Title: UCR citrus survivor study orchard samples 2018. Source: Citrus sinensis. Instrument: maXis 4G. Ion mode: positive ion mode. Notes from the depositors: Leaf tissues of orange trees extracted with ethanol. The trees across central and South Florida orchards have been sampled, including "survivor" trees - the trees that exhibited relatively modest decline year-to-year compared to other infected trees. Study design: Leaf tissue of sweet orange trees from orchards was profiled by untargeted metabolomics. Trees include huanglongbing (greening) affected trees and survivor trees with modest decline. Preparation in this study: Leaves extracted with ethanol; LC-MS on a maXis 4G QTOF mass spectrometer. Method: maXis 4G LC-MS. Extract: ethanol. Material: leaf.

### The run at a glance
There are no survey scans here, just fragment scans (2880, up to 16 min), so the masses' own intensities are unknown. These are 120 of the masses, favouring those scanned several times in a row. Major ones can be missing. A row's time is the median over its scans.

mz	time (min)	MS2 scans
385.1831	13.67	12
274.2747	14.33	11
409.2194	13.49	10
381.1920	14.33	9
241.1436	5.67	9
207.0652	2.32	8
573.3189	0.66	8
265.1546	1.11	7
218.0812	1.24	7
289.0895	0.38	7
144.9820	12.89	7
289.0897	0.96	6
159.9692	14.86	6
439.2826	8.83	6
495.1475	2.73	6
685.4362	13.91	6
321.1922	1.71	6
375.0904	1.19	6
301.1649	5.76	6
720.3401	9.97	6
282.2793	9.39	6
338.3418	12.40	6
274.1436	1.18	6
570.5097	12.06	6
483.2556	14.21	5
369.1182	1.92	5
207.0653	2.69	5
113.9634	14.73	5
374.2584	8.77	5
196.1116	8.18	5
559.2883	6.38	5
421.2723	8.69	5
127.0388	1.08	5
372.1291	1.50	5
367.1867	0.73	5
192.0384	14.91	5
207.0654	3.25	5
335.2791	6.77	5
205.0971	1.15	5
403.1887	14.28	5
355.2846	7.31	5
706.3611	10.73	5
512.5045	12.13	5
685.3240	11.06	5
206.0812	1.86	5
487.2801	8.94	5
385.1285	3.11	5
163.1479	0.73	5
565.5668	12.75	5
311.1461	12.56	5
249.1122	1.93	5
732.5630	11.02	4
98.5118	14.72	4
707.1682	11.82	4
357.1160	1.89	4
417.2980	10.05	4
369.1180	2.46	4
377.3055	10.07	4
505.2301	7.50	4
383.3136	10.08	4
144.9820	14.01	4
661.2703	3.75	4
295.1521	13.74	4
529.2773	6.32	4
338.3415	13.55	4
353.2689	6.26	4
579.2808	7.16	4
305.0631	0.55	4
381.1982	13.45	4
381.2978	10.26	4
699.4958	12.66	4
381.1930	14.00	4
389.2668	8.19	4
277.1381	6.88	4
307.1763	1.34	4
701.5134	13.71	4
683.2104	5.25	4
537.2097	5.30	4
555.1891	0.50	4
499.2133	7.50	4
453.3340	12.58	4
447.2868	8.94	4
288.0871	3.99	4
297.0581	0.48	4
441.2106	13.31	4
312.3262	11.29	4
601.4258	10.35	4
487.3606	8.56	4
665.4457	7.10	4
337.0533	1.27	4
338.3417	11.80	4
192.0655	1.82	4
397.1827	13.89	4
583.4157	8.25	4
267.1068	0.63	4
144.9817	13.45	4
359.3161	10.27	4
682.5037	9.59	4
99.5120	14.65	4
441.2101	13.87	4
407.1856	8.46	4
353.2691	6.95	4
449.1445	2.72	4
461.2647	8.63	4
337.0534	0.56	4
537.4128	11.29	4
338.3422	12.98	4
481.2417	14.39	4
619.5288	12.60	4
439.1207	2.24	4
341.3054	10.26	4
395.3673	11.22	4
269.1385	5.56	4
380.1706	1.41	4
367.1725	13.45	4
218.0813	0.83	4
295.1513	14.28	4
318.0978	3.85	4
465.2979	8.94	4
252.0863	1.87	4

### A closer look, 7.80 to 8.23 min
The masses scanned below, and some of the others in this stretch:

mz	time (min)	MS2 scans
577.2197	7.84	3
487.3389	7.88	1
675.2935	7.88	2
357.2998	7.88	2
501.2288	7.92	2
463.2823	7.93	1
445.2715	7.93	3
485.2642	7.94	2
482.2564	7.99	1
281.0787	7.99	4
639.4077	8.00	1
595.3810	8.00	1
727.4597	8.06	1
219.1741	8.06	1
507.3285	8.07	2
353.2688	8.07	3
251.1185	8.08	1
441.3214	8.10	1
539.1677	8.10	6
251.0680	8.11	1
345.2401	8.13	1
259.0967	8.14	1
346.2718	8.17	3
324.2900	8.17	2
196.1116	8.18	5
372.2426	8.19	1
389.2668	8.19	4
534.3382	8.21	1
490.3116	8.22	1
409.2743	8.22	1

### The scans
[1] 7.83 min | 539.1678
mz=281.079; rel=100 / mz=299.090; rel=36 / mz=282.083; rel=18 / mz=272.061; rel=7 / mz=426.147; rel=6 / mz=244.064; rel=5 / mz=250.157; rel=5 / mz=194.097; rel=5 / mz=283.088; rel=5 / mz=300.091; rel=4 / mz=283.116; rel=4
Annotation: The ion is C30H28NaO8+. (p = 0.99).
Peak assignments:
281.079: C15H14NaO4+
299.090: C15H16NaO5+

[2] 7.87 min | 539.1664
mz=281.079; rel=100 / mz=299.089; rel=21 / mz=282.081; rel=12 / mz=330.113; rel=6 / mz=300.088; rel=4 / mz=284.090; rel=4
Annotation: The ion is C30H28NaO8+. (p = 0.99).
Peak assignments:
281.079: C15H14NaO4+
299.089: C15H16NaO5+

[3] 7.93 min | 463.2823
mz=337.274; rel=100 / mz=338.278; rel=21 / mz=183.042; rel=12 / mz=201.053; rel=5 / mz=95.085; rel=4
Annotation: Tentatively CCCCCC=CCC=CCCCCCCCC(=O)OCC(O)COP(=O)(O)OCC or a related isomer (C23H43O7P, [M+H]+). (p = 0.52). Class: Glycerophospholipids.
Peak assignments:
95.085: C7H11+
183.042: C5H12O5P+
201.053: C5H14O6P+
337.274: C21H37O3+
Structure candidates for C23H43O7P [M+H]+, most likely first:
CCCCCC=CCC=CCCCCCCCC(=O)OCC(O)COP(=O)(O)OCC, p=41%
CCCCCC=CCC=CCCCCCCCC(=O)OC(CO)COP(=O)(O)OCC (in silico), p=5%
none of these, p=54%

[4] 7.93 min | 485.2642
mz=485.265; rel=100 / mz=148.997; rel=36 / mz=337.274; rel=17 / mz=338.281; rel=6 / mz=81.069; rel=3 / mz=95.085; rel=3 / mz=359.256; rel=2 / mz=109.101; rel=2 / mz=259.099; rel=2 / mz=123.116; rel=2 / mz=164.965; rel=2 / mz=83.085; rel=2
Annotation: Appears at about the same time as scan 3, and the two masses fit one molecule, C23H43O7P, as [M+H]+ there and [M+Na]+ here. Tentatively CCCCCC=CCC=CCCCCCCCC(=O)OCC(O)COP(=O)(O)OCC or a related isomer (C23H43O7P, [M+Na]+). (p = 0.52). Class: Glycerophospholipids.
Peak assignments:
81.069: C6H9+
83.085: C6H11+
95.085: C7H11+
109.101: C8H13+
148.997: C2H7NaO4P+
337.274: C21H37O3+
359.256: C21H36NaO3+
485.265: precursor
Structure candidates for C23H43O7P [M+Na]+, most likely first:
CCCCCC=CCC=CCCCCCCCC(=O)OCC(O)COP(=O)(O)OCC, p=35%
CCCCCC=CCC=CCCCCCCCC(=O)OCC(O)COP(=O)(OC)OC (in silico), p=7%
none of these, p=58%

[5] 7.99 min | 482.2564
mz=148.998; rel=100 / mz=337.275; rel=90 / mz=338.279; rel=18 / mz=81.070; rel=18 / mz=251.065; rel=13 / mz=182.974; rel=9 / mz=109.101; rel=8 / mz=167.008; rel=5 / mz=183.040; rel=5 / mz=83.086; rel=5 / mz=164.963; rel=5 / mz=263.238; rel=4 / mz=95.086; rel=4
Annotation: Small ions: 109.101 C8H13+, 81.070 C6H9+.

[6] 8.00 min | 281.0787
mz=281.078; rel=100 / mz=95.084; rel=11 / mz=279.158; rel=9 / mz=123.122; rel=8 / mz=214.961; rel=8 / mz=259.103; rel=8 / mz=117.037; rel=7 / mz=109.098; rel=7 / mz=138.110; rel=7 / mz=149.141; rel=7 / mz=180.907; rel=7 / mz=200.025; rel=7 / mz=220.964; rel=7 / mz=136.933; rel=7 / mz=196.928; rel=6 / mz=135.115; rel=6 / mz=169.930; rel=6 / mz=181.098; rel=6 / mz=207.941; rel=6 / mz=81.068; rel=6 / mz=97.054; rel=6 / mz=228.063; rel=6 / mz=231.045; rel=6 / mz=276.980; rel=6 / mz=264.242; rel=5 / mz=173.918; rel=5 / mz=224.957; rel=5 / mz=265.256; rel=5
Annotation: Best ion formula, uncertain: C15H14NaO4+.

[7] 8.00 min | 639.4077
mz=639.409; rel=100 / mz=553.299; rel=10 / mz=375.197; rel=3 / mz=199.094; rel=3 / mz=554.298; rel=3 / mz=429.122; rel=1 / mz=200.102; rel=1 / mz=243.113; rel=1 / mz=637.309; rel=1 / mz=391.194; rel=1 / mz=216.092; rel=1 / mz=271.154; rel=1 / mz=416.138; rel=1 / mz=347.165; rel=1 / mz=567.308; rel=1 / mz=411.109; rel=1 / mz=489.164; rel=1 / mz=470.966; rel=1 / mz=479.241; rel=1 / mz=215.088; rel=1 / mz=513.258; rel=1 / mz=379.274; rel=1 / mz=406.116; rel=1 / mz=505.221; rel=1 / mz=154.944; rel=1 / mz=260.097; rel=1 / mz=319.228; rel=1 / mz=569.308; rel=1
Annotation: Tentatively Nonoxynol-9, CCCCCCCCCc1ccc(OCCOCCOCCOCCOCCOCCOCCOCCOCCO)cc1 or a related isomer (C33H60O10, [M+Na]+). Another ion of the same compound would help confirm this. (p = 0.53).
Peak assignments:
199.094: C8H16NaO4+
271.154: C14H23O5+
319.228: C20H31O3+
391.194: C16H32NaO9+
553.299: C27H46NaO10+
639.409: precursor

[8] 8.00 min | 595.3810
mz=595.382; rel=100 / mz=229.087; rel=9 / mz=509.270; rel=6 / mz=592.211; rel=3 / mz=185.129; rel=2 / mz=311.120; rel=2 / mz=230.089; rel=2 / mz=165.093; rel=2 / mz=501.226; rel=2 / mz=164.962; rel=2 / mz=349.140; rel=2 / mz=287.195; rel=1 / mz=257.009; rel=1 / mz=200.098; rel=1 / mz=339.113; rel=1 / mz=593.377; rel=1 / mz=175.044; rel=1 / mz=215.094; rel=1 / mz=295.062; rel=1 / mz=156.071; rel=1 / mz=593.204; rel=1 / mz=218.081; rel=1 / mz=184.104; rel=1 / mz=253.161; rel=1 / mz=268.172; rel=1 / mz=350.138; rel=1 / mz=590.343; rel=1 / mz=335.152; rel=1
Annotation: Best ion formula, uncertain: C31H56NaO9+. Another ion of the same compound would help confirm this.

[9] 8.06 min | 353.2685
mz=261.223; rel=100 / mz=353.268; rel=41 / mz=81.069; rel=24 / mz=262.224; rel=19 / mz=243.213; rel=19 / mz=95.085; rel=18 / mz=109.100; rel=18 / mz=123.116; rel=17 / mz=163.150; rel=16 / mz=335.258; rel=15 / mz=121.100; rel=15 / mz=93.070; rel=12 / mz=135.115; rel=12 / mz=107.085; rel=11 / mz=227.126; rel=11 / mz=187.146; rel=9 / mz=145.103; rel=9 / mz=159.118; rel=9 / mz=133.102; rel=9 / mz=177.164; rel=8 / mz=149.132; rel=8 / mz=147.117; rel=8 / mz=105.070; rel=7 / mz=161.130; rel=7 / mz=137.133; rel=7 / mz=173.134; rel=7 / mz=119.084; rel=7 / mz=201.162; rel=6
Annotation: The ion is C21H37O4+. A better scan would help confirm this.

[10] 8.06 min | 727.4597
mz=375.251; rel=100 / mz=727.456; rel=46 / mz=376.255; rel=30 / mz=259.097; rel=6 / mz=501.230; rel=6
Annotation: Best ion formula, uncertain: C39H67O12+. A better scan would help confirm this.

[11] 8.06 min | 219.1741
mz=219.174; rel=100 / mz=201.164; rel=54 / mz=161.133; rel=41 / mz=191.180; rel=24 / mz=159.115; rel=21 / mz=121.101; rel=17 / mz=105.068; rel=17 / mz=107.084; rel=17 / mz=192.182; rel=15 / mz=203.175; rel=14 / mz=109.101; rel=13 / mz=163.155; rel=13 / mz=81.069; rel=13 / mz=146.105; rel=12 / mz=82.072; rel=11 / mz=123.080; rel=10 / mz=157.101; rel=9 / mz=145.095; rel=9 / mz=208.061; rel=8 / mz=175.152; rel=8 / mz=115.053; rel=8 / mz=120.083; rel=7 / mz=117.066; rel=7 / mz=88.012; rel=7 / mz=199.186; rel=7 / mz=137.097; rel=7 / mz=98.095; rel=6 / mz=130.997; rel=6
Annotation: The ion is C15H23O+.

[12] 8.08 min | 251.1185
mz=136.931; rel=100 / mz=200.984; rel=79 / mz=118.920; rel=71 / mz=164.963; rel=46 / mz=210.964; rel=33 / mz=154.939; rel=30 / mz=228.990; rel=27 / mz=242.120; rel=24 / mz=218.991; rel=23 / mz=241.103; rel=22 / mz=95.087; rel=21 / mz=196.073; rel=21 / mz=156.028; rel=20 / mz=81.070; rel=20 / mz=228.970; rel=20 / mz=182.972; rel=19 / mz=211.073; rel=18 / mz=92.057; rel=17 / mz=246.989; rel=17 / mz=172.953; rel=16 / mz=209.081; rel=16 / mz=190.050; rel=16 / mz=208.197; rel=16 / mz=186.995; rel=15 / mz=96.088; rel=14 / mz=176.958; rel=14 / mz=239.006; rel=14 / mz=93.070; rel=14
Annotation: Small ions: 93.070 C7H9+, 81.070 C6H9+.

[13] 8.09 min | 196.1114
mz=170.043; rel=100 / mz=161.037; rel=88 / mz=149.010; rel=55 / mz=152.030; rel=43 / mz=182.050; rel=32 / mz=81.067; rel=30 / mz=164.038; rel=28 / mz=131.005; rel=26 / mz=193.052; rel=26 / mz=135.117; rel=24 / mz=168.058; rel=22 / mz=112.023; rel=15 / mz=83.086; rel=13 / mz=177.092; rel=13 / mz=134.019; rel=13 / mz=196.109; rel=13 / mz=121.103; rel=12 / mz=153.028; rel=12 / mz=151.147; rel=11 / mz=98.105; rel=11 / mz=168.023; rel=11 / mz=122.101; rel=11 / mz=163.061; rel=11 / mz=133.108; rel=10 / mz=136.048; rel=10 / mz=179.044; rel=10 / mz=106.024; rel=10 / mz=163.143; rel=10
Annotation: Small ions: 135.117 C10H15+.

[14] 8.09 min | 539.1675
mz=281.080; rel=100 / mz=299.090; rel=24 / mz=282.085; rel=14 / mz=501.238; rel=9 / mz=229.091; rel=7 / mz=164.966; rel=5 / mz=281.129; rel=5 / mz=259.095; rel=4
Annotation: The ion is C30H28NaO8+. (p = 0.93).
Peak assignments:
229.091: C7H17O8+
259.095: C15H15O4+
281.080: C17H13O4+
299.090: C17H15O5+

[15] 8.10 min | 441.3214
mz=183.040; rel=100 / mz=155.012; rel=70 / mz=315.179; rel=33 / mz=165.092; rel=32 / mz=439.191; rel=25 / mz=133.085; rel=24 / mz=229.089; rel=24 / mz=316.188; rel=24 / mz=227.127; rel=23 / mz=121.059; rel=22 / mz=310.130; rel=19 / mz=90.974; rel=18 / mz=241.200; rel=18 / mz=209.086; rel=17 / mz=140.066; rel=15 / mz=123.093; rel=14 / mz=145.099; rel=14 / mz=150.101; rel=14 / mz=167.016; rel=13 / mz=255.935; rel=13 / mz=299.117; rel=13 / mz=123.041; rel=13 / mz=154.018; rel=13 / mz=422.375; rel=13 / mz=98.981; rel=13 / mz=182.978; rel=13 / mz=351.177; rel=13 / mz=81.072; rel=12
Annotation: Best ion formula, uncertain: C25H45O6+. A better scan would help confirm this. Much of the strong signal is not assigned to this ion.

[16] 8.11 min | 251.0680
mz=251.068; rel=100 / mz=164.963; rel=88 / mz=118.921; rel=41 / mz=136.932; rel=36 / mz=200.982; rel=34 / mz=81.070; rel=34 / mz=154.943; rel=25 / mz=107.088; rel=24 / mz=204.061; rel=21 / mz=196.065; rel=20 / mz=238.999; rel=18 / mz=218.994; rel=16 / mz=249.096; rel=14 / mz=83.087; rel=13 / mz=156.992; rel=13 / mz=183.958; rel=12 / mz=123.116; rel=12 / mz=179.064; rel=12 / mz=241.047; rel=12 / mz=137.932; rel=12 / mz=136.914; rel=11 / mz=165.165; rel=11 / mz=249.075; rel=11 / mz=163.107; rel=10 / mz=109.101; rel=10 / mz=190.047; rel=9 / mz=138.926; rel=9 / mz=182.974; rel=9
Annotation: Best ion formula, uncertain: C14H12NaO3+. Much of the strong signal is not assigned to this ion.

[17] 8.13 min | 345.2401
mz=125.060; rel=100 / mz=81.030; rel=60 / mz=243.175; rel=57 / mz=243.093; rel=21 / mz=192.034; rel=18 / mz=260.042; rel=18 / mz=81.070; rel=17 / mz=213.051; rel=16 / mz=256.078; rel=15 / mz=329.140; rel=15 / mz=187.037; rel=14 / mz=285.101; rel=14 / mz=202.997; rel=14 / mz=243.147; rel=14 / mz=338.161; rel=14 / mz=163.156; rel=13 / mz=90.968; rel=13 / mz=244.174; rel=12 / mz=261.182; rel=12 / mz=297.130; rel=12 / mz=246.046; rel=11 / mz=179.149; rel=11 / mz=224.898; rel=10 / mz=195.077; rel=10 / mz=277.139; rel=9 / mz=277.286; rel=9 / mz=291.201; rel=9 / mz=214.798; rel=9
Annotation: Best ion formula, uncertain: C20H34NaO3+.

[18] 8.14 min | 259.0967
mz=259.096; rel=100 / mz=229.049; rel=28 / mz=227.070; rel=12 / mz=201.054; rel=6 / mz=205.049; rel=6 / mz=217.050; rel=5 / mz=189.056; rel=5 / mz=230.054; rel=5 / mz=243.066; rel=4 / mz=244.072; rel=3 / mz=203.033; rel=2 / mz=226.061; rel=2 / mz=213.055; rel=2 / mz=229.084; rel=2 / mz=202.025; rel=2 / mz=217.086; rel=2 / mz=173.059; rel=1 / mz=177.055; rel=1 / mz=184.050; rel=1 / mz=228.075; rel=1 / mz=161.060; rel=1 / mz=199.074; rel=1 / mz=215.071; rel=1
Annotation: The ion is C15H15O4+. (p = 1.00). Class: Coumarins and derivatives.
Peak assignments:
161.060: C10H9O2+
173.059: C11H9O2+
177.055: C10H9O3+
189.056: C11H9O3+
201.054: C12H9O3+
203.033: C11H7O4+
205.049: C11H9O4+
213.055: C13H9O3+
215.071: C13H11O3+
217.050: C12H9O4+
217.086: C13H13O3+
227.070: C14H11O3+
229.049: C13H9O4+
243.066: C14H11O4+
244.072: C14H12O4+•
259.096: precursor

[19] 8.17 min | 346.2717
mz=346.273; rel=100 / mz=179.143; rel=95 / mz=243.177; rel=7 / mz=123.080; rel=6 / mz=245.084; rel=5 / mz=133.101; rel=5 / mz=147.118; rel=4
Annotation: The ion is C20H37NNaO2+. Another ion of the same compound would help confirm this. (p = 0.93).
Peak assignments:
123.080: C8H11O+
133.101: C10H13+
179.143: C12H19O+
346.273: precursor

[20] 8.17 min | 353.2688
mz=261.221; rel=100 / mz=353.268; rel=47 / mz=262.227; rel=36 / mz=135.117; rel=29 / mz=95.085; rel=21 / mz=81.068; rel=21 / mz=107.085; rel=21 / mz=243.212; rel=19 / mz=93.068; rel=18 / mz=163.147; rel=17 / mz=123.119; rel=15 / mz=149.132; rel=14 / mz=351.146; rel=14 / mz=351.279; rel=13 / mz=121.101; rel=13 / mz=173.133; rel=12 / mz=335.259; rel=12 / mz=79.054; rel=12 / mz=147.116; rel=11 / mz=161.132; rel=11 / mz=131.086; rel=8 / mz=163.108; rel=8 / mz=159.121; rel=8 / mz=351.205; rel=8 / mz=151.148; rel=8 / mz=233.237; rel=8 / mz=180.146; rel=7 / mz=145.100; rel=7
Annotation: Ion C21H37O4+, likely [M+H]+ of C21H36O4; structure open. (p = 0.96). Class: Fatty Acyls.
Peak assignments:
79.054: C6H7+
95.085: C7H11+
107.085: C8H11+
121.101: C9H13+
131.086: C10H11+
135.117: C10H15+
147.116: C11H15+
149.132: C11H17+
151.148: C11H19+
161.132: C12H17+
173.133: C13H17+
261.221: C18H29O+
335.259: C21H35O3+
353.268: precursor

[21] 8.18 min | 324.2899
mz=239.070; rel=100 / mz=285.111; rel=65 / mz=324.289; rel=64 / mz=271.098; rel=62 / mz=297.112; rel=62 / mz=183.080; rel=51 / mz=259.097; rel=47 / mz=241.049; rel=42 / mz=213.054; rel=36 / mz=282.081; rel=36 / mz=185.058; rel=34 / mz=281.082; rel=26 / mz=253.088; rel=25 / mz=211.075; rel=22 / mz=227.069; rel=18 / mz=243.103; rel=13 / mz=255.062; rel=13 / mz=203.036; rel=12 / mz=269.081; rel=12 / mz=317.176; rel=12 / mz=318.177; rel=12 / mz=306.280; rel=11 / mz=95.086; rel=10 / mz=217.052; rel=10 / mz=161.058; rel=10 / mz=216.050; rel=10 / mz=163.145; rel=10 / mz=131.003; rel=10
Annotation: The ion is C20H38NO2+. A better scan would help confirm this. Much of the strong signal is not assigned to this ion.

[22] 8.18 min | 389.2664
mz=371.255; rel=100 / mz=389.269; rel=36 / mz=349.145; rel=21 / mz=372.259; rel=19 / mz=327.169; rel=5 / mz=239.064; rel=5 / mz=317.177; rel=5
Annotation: Best ion formula, uncertain: C22H38NaO4+. A better scan would help confirm this. (p = 0.86).
Peak assignments:
371.255: C22H36NaO3+
389.269: precursor

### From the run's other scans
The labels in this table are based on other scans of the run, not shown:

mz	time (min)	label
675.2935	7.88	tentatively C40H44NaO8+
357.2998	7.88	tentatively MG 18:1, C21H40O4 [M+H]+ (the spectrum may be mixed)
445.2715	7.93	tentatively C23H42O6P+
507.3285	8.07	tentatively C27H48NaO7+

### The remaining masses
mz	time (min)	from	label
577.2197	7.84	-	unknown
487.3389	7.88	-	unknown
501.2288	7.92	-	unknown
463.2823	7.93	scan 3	tentatively CCCCCC=CCC=CCCCCCCCC(=O)OCC(O)COP(=O)(O)OCC or an isomer, C23H43O7P [M+H]+
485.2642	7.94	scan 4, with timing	probably [M+Na]+ of the molecule that gives 463.2823 (tentatively CCCCCC=CCC=CCCCCCCCC(=O)OCC(O)COP(=O)(O)OCC or an isomer)
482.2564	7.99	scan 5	unknown
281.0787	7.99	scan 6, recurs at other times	tentatively C15H14NaO4+ (perhaps background, or a peak's tail)
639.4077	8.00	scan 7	tentatively Nonoxynol-9 or an isomer, C33H60O10 [M+Na]+, usually a lab contaminant
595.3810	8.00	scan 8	tentatively C31H56NaO9+
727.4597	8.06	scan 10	tentatively C39H67O12+
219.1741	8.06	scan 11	probably C15H23O+
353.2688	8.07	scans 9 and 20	probably C21H36O4 [M+H]+
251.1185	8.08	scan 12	unknown
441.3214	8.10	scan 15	tentatively C25H45O6+ (the spectrum may be mixed)
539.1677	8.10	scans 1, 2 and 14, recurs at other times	C30H28NaO8+ (perhaps background, or a peak's tail)
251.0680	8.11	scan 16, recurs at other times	tentatively C14H12NaO3+ (the spectrum may be mixed) (perhaps background, or a peak's tail)
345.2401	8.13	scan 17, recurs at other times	tentatively C20H34NaO3+ (perhaps background, or a peak's tail)
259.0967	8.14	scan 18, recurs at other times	C15H15O4+ (perhaps background, or a peak's tail)
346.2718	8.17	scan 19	probably C20H37NNaO2+
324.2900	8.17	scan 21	probably C20H38NO2+ (the spectrum may be mixed)
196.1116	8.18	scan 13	unknown
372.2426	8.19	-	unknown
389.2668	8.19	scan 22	tentatively C22H38NaO4+
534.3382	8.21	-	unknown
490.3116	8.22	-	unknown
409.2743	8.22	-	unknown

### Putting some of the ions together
- At 7.93 min, 2 masses probably come from one molecule, tentatively CCCCCC=CCC=CCCCCCCCC(=O)OCC(O)COP(=O)(O)OCC or an isomer (C23H43O7P): 463.2823 [M+H]+ and 485.2642 [M+Na]+.